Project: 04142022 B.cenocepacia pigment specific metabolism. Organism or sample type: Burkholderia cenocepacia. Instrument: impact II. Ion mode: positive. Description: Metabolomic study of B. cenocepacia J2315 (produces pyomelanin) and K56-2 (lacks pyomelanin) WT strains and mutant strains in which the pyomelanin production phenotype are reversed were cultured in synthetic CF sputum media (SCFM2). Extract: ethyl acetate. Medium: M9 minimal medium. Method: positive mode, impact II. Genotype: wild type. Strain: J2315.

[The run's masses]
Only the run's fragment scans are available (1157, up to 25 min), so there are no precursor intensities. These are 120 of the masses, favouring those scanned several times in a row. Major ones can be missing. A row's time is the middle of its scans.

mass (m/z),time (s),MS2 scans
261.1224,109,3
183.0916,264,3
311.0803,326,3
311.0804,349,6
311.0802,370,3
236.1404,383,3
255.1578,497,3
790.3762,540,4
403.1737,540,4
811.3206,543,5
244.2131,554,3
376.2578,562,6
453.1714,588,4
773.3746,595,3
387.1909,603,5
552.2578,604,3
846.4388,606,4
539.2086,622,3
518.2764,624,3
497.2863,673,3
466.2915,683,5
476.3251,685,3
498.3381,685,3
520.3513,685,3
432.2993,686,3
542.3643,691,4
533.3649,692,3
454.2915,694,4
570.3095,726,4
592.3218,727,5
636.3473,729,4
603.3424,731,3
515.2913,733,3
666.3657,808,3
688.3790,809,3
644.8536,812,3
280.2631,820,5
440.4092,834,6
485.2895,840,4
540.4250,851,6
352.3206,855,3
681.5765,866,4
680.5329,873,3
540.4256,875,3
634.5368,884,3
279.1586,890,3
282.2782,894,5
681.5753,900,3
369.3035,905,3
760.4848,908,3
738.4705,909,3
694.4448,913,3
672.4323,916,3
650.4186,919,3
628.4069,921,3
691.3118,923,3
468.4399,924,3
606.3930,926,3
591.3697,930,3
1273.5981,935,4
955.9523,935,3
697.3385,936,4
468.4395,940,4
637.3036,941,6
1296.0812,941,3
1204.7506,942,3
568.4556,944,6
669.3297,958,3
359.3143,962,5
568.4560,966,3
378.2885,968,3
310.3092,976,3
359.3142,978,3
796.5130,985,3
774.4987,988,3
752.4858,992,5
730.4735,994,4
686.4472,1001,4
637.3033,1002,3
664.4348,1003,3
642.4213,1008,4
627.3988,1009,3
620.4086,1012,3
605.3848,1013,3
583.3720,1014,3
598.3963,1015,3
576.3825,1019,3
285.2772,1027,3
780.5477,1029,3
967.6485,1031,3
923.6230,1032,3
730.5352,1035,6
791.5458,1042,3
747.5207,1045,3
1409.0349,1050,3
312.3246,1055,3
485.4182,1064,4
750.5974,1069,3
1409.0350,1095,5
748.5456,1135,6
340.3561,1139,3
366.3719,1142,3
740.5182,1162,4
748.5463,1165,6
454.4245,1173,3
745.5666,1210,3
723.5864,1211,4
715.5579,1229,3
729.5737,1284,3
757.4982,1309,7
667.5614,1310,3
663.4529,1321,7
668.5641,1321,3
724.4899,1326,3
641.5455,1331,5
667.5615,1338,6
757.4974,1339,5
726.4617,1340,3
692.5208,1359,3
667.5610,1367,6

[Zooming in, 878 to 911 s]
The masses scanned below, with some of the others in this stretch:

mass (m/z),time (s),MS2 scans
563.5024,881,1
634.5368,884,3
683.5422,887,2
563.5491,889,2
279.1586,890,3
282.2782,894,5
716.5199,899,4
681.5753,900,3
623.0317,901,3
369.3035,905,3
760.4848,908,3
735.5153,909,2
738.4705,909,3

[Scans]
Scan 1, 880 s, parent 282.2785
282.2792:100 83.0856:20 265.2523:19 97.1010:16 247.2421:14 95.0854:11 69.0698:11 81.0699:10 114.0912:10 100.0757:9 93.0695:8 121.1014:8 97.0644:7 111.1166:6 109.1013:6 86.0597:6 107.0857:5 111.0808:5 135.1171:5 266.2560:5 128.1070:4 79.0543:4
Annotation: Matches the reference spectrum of FA 18:1 amide: C18H35NO, ion [M+H]+. Compound class: fatty acid amide.
Peaks: 282.2792 C18H36NO+ precursor | 265.2523 C18H33O+ (NH3 lost) | 247.2421 C18H31+ (H2O + NH3 lost) | 135.1171 C10H15+ | 128.1070 C7H14NO+ | 121.1014 C9H13+ | 114.0912 C6H12NO+ | 111.1166 C8H15+ | 111.0808 C7H11O+ | 109.1013 C8H13+ | 107.0857 C8H11+ | 100.0757 C5H10NO+ | 97.1010 C7H13+ | 97.0644 C6H9O+ | 95.0854 C7H11+ | 93.0695 C7H9+ | 86.0597 C4H8NO+ | 83.0856 C6H11+ | 81.0699 C6H9+

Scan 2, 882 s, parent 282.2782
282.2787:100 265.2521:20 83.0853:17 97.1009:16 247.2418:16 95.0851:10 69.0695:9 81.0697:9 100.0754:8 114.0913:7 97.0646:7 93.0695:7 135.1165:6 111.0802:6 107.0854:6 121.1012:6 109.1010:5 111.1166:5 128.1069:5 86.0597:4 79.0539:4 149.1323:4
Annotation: C18H35NO, seen as [M+H]+: FA 18:1 amide. The chain is known only by its carbons and double bonds. Compound class: fatty acid amide.
Peaks: 282.2787 C18H36NO+ precursor | 265.2521 C18H33O+ (NH3 lost) | 247.2418 C18H31+ (H2O + NH3 lost) | 149.1323 C11H17+ | 135.1165 C10H15+ | 128.1069 C7H14NO+ | 121.1012 C9H13+ | 114.0913 C6H12NO+ | 111.1166 C8H15+ | 111.0802 C7H11O+ | 109.1010 C8H13+ | 107.0854 C8H11+ | 100.0754 C5H10NO+ | 97.1009 C7H13+ | 97.0646 C6H9O+ | 95.0851 C7H11+ | 93.0695 C7H9+ | 86.0597 C4H8NO+ | 83.0853 C6H11+ | 81.0697 C6H9+

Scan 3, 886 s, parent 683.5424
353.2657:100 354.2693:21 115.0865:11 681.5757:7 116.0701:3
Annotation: Composition C38H76NaO8+; not identified further.

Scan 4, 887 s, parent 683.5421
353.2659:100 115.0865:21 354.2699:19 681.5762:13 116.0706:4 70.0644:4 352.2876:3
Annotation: Composition C38H76NaO8+; not identified further.

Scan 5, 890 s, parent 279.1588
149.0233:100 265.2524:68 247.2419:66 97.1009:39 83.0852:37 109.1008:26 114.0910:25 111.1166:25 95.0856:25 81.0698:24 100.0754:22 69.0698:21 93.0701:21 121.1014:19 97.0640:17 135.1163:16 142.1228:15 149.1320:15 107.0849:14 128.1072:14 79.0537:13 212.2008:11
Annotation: Likely formula C16H22O4 ([M+H]+, ion C16H23O4+).
Peaks: 149.1320 C11H17+ | 149.0233 C8H5O3+ | 135.1163 C10H15+ | 121.1014 C9H13+ | 111.1166 C8H15+ | 109.1008 C8H13+ | 107.0849 C8H11+ | 97.1009 C7H13+ | 97.0640 C6H9O+ | 95.0856 C7H11+ | 93.0701 C7H9+ | 83.0852 C6H11+ | 81.0698 C6H9+ | 79.0537 C6H7+ | 69.0698 C5H9+

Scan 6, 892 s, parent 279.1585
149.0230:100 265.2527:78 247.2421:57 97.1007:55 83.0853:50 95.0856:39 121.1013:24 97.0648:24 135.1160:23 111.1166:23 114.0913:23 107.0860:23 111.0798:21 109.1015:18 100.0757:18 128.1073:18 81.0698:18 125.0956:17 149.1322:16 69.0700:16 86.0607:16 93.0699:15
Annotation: Likely formula C16H22O4 ([M+H]+, ion C16H23O4+). Likely class: Benzene and substituted derivatives.
Peaks: 149.1322 C11H17+ | 149.0230 C8H5O3+ | 135.1160 C10H15+ | 125.0956 C8H13O+ | 121.1013 C9H13+ | 111.1166 C8H15+ | 111.0798 C7H11O+ | 109.1015 C8H13+ | 107.0860 C8H11+ | 97.1007 C7H13+ | 97.0648 C6H9O+ | 95.0856 C7H11+ | 93.0699 C7H9+ | 83.0853 C6H11+ | 81.0698 C6H9+ | 69.0700 C5H9+
Candidates for C16H22O4 [M+H]+, with the chance of each: Dibutyl phthalate, CCCCOC(=O)c1ccccc1C(=O)OCCCC: 20% | Diisobutyl phthalate, CC(C)COC(=O)c1ccccc1C(=O)OCC(C)C: 5% | not listed: 75%

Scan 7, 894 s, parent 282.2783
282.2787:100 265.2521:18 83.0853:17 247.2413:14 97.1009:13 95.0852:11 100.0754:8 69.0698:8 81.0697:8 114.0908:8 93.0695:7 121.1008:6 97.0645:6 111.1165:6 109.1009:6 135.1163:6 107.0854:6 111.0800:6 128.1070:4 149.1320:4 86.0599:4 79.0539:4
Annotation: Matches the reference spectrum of FA 18:1 amide: C18H35NO, ion [M+H]+. Double-bond position and branching are not determined. (fatty acid amide).
Peaks: 282.2787 C18H36NO+ precursor | 265.2521 C18H33O+ (NH3 lost) | 247.2413 C18H31+ (H2O + NH3 lost) | 149.1320 C11H17+ | 135.1163 C10H15+ | 128.1070 C7H14NO+ | 121.1008 C9H13+ | 114.0908 C6H12NO+ | 111.1165 C8H15+ | 109.1009 C8H13+ | 107.0854 C8H11+ | 100.0754 C5H10NO+ | 97.1009 C7H13+ | 95.0852 C7H11+ | 93.0695 C7H9+ | 86.0599 C4H8NO+ | 83.0853 C6H11+ | 81.0697 C6H9+ | 79.0539 C6H7+ | 69.0698 C5H9+

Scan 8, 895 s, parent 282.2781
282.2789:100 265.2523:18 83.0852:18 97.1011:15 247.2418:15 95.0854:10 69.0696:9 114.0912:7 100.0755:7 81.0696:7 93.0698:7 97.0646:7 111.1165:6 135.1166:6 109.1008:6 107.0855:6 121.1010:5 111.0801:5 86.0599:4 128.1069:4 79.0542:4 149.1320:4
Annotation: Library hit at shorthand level: FA 18:1 amide | C18H35NO | [M+H]+. The chain is known only by its carbons and double bonds. (fatty acid amide).
Peaks: 282.2789 C18H36NO+ precursor | 265.2523 C18H33O+ (NH3 lost) | 247.2418 C18H31+ (H2O + NH3 lost) | 149.1320 C11H17+ | 135.1166 C10H15+ | 128.1069 C7H14NO+ | 121.1010 C9H13+ | 114.0912 C6H12NO+ | 111.1165 C8H15+ | 109.1008 C8H13+ | 107.0855 C8H11+ | 100.0755 C5H10NO+ | 97.1011 C7H13+ | 95.0854 C7H11+ | 93.0698 C7H9+ | 86.0599 C4H8NO+ | 83.0852 C6H11+ | 81.0696 C6H9+ | 79.0542 C6H7+ | 69.0696 C5H9+

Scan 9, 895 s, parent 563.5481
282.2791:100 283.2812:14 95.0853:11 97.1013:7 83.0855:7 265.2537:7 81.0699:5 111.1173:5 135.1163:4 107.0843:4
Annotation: This mass peaks at the same time as that of scan 1, and together they fit one molecule, C18H35NO, as [M+H]+ there and [2M+H]+ here. So this ion is probably C36H71N2O2+.
Peaks: 282.2791 C18H36NO+ | 265.2537 C18H33O+ | 135.1163 C10H15+ | 111.1173 C8H15+ | 97.1013 C7H13+ | 95.0853 C7H11+ | 83.0855 C6H11+ | 81.0699 C6H9+

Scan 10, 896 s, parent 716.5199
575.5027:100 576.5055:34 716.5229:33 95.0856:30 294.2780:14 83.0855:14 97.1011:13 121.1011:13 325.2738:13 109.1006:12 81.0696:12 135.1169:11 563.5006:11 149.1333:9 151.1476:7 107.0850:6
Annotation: phosphatidylethanolamine; PE 34:2; C39H74NO8P; [M+H]+. Sum composition; the individual chains are not resolved.
Peaks: 716.5229 C39H75NO8P+ precursor | 575.5027 C37H67O4+ | 563.5006 C36H67O4+ | 325.2738 C20H37O3+ | 294.2780 C19H36NO+ | 151.1476 C11H19+ | 149.1333 C11H17+ | 135.1169 C10H15+ | 121.1011 C9H13+ | 109.1006 C8H13+ | 107.0850 C8H11+ | 97.1011 C7H13+ | 95.0856 C7H11+ | 83.0855 C6H11+ | 81.0696 C6H9+

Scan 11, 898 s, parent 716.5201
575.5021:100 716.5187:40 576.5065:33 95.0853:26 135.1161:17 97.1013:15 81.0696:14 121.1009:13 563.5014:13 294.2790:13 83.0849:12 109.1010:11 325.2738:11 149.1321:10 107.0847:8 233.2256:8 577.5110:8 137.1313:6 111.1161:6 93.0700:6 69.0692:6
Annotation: Level 3: PE 34:2 | C39H74NO8P | [M+H]+. Only the total of carbons and double bonds is known.
Peaks: 716.5187 C39H75NO8P+ precursor | 575.5021 C37H67O4+ | 563.5014 C36H67O4+ | 325.2738 C20H37O3+ | 294.2790 C19H36NO+ | 233.2256 C17H29+ | 149.1321 C11H17+ | 137.1313 C10H17+ | 135.1161 C10H15+ | 121.1009 C9H13+ | 111.1161 C8H15+ | 109.1010 C8H13+ | 107.0847 C8H11+ | 97.1013 C7H13+ | 95.0853 C7H11+ | 93.0700 C7H9+ | 83.0849 C6H11+ | 81.0696 C6H9+ | 69.0692 C5H9+

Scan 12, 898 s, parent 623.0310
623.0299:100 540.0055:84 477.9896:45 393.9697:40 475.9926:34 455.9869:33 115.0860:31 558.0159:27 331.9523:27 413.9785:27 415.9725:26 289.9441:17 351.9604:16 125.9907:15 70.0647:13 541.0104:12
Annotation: By mass alone: 115.0860 C5H11N2O+, 70.0647 C4H8N+.

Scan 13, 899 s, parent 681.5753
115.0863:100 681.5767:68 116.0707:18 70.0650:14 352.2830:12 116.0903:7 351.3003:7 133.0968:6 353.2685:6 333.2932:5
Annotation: Tentatively CCCCCCCCCCCCCC(CC(=O)NC(CCCN)C(=O)O)OC(=O)CC(O)CCCCCCCC1CC1CCCCCC or a related isomer (C40H76N2O6, [M+H]+). Likely class: Carboxylic acids and derivatives.
Peaks: 681.5767 C40H77N2O6+ precursor | 353.2685 C21H37O4+ | 352.2830 C21H38NO3+ | 351.3003 C21H39N2O2+ | 133.0968 C5H13N2O2+ | 116.0707 C5H10NO2+ | 115.0863 C5H11N2O+ | 70.0650 C4H8N+

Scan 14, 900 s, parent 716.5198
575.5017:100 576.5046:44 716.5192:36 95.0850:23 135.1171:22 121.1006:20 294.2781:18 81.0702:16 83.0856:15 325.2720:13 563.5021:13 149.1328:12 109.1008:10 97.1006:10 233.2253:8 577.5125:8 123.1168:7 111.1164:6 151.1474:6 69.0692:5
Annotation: phosphatidylethanolamine; PE 34:2; C39H74NO8P; [M+H]+. Sum composition; the individual chains are not resolved.
Peaks: 716.5192 C39H75NO8P+ precursor | 575.5017 C37H67O4+ | 563.5021 C36H67O4+ | 325.2720 C20H37O3+ | 294.2781 C19H36NO+ | 233.2253 C17H29+ | 151.1474 C11H19+ | 149.1328 C11H17+ | 135.1171 C10H15+ | 123.1168 C9H15+ | 121.1006 C9H13+ | 111.1164 C8H15+ | 109.1008 C8H13+ | 97.1006 C7H13+ | 95.0850 C7H11+ | 83.0856 C6H11+ | 81.0702 C6H9+ | 69.0692 C5H9+

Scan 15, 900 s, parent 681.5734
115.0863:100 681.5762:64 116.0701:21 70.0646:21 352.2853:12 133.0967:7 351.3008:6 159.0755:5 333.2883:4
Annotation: Tentatively CCCCCCCCCCCCCC(CC(=O)NC(CCCN)C(=O)O)OC(=O)CC(O)CCCCCCCC1CC1CCCCCC or a related isomer (C40H76N2O6, [M+H]+). Likely class: Carboxylic acids and derivatives.
Peaks: 681.5762 C40H77N2O6+ precursor | 352.2853 C21H38NO3+ | 351.3008 C21H39N2O2+ | 333.2883 C21H37N2O+ | 159.0755 C6H11N2O3+ | 133.0967 C5H13N2O2+ | 116.0701 C5H10NO2+ | 115.0863 C5H11N2O+ | 70.0646 C4H8N+

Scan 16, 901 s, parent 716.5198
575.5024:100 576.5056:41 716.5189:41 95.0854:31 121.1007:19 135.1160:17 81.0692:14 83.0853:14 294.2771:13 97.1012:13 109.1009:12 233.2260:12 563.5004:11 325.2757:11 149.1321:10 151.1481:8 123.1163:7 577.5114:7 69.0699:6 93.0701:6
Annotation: [M+H]+ of PE 34:2, C39H74NO8P (rule-based lipid annotation). Sum composition; the individual chains are not resolved.
Peaks: 716.5189 C39H75NO8P+ precursor | 575.5024 C37H67O4+ | 563.5004 C36H67O4+ | 294.2771 C19H36NO+ | 233.2260 C17H29+ | 151.1481 C11H19+ | 149.1321 C11H17+ | 135.1160 C10H15+ | 123.1163 C9H15+ | 121.1007 C9H13+ | 109.1009 C8H13+ | 97.1012 C7H13+ | 95.0854 C7H11+ | 93.0701 C7H9+ | 83.0853 C6H11+ | 81.0692 C6H9+ | 69.0699 C5H9+

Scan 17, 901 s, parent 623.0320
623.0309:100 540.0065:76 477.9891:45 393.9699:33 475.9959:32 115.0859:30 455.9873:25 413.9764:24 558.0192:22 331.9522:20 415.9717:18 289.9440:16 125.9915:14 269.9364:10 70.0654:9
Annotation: By mass alone: 115.0859 C5H11N2O+, 70.0654 C4H8N+.

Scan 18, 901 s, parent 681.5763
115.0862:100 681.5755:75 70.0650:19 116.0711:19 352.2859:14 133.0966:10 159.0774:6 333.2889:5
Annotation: Tentatively CCCCCCCCCCCCCC(CC(=O)NC(CCCN)C(=O)O)OC(=O)CC(O)CCCCCCCC1CC1CCCCCC or a related isomer (C40H76N2O6, [M+H]+). Likely class: Carboxylic acids and derivatives.
Peaks: 681.5755 C40H77N2O6+ precursor | 352.2859 C21H38NO3+ | 333.2889 C21H37N2O+ | 159.0774 C6H11N2O3+ | 133.0966 C5H13N2O2+ | 116.0711 C5H10NO2+ | 115.0862 C5H11N2O+ | 70.0650 C4H8N+

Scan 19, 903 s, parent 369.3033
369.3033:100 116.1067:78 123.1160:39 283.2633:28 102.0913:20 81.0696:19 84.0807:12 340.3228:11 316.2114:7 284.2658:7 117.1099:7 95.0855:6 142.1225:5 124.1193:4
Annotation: By mass alone: 95.0855 C7H11+, 84.0807 C5H10N+, 81.0696 C6H9+.

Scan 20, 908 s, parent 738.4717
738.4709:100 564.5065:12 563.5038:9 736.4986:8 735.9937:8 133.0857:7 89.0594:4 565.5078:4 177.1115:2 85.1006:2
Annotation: By mass alone: 89.0594 C4H9O2+, 85.1006 C6H13+.

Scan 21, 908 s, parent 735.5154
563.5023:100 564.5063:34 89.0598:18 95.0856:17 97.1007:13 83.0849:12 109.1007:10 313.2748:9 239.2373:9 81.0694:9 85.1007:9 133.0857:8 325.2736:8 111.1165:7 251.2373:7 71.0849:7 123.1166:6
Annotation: Likely formula C39H75O10P ([M+H]+, ion C39H76O10P+). Likely class: Glycerophospholipids.
Peaks: 563.5023 C36H67O4+ | 325.2736 C20H37O3+ | 313.2748 C19H37O3+ | 251.2373 C17H31O+ | 239.2373 C16H31O+ | 123.1166 C9H15+ | 111.1165 C8H15+ | 109.1007 C8H13+ | 97.1007 C7H13+ | 95.0856 C7H11+ | 85.1007 C6H13+ | 83.0849 C6H11+ | 81.0694 C6H9+ | 71.0849 C5H11+

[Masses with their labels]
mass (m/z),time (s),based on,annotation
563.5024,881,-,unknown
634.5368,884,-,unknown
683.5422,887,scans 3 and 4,C38H76NaO8+
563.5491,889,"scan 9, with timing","probably [2M+H]+ of the molecule that gives 282.2782 (putatively FA 18:1 amide), usually a lab contaminant"
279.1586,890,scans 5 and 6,probably C16H22O4 [M+H]+
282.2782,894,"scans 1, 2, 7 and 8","putatively FA 18:1 amide, C18H35NO [M+H]+, usually a lab contaminant"
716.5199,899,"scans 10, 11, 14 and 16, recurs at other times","PE 34:2, C39H74NO8P [M+H]+ (perhaps background, or a peak's tail)"
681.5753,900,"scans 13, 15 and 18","tentatively CCCCCCCCCCCCCC(CC(=O)NC(CCCN)C(=O)O)OC(=O)CC(O)CCCCCCCC1CC1CCCCCC or an isomer, C40H76N2O6 [M+H]+"
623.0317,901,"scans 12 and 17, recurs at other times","unknown (perhaps background, or a peak's tail)"
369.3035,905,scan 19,unknown
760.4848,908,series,"likely an ethoxylated polymer, one of a series 44.026 Da apart in neutral mass"
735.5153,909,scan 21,probably C39H75O10P [M+H]+
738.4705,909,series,"likely an ethoxylated polymer, one of a series 44.026 Da apart in neutral mass"

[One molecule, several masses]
- At 894 s, 2 masses probably come from one molecule, putatively FA 18:1 amide (C18H35NO), usually a lab contaminant: 282.2782 [M+H]+ and 563.5491 [2M+H]+.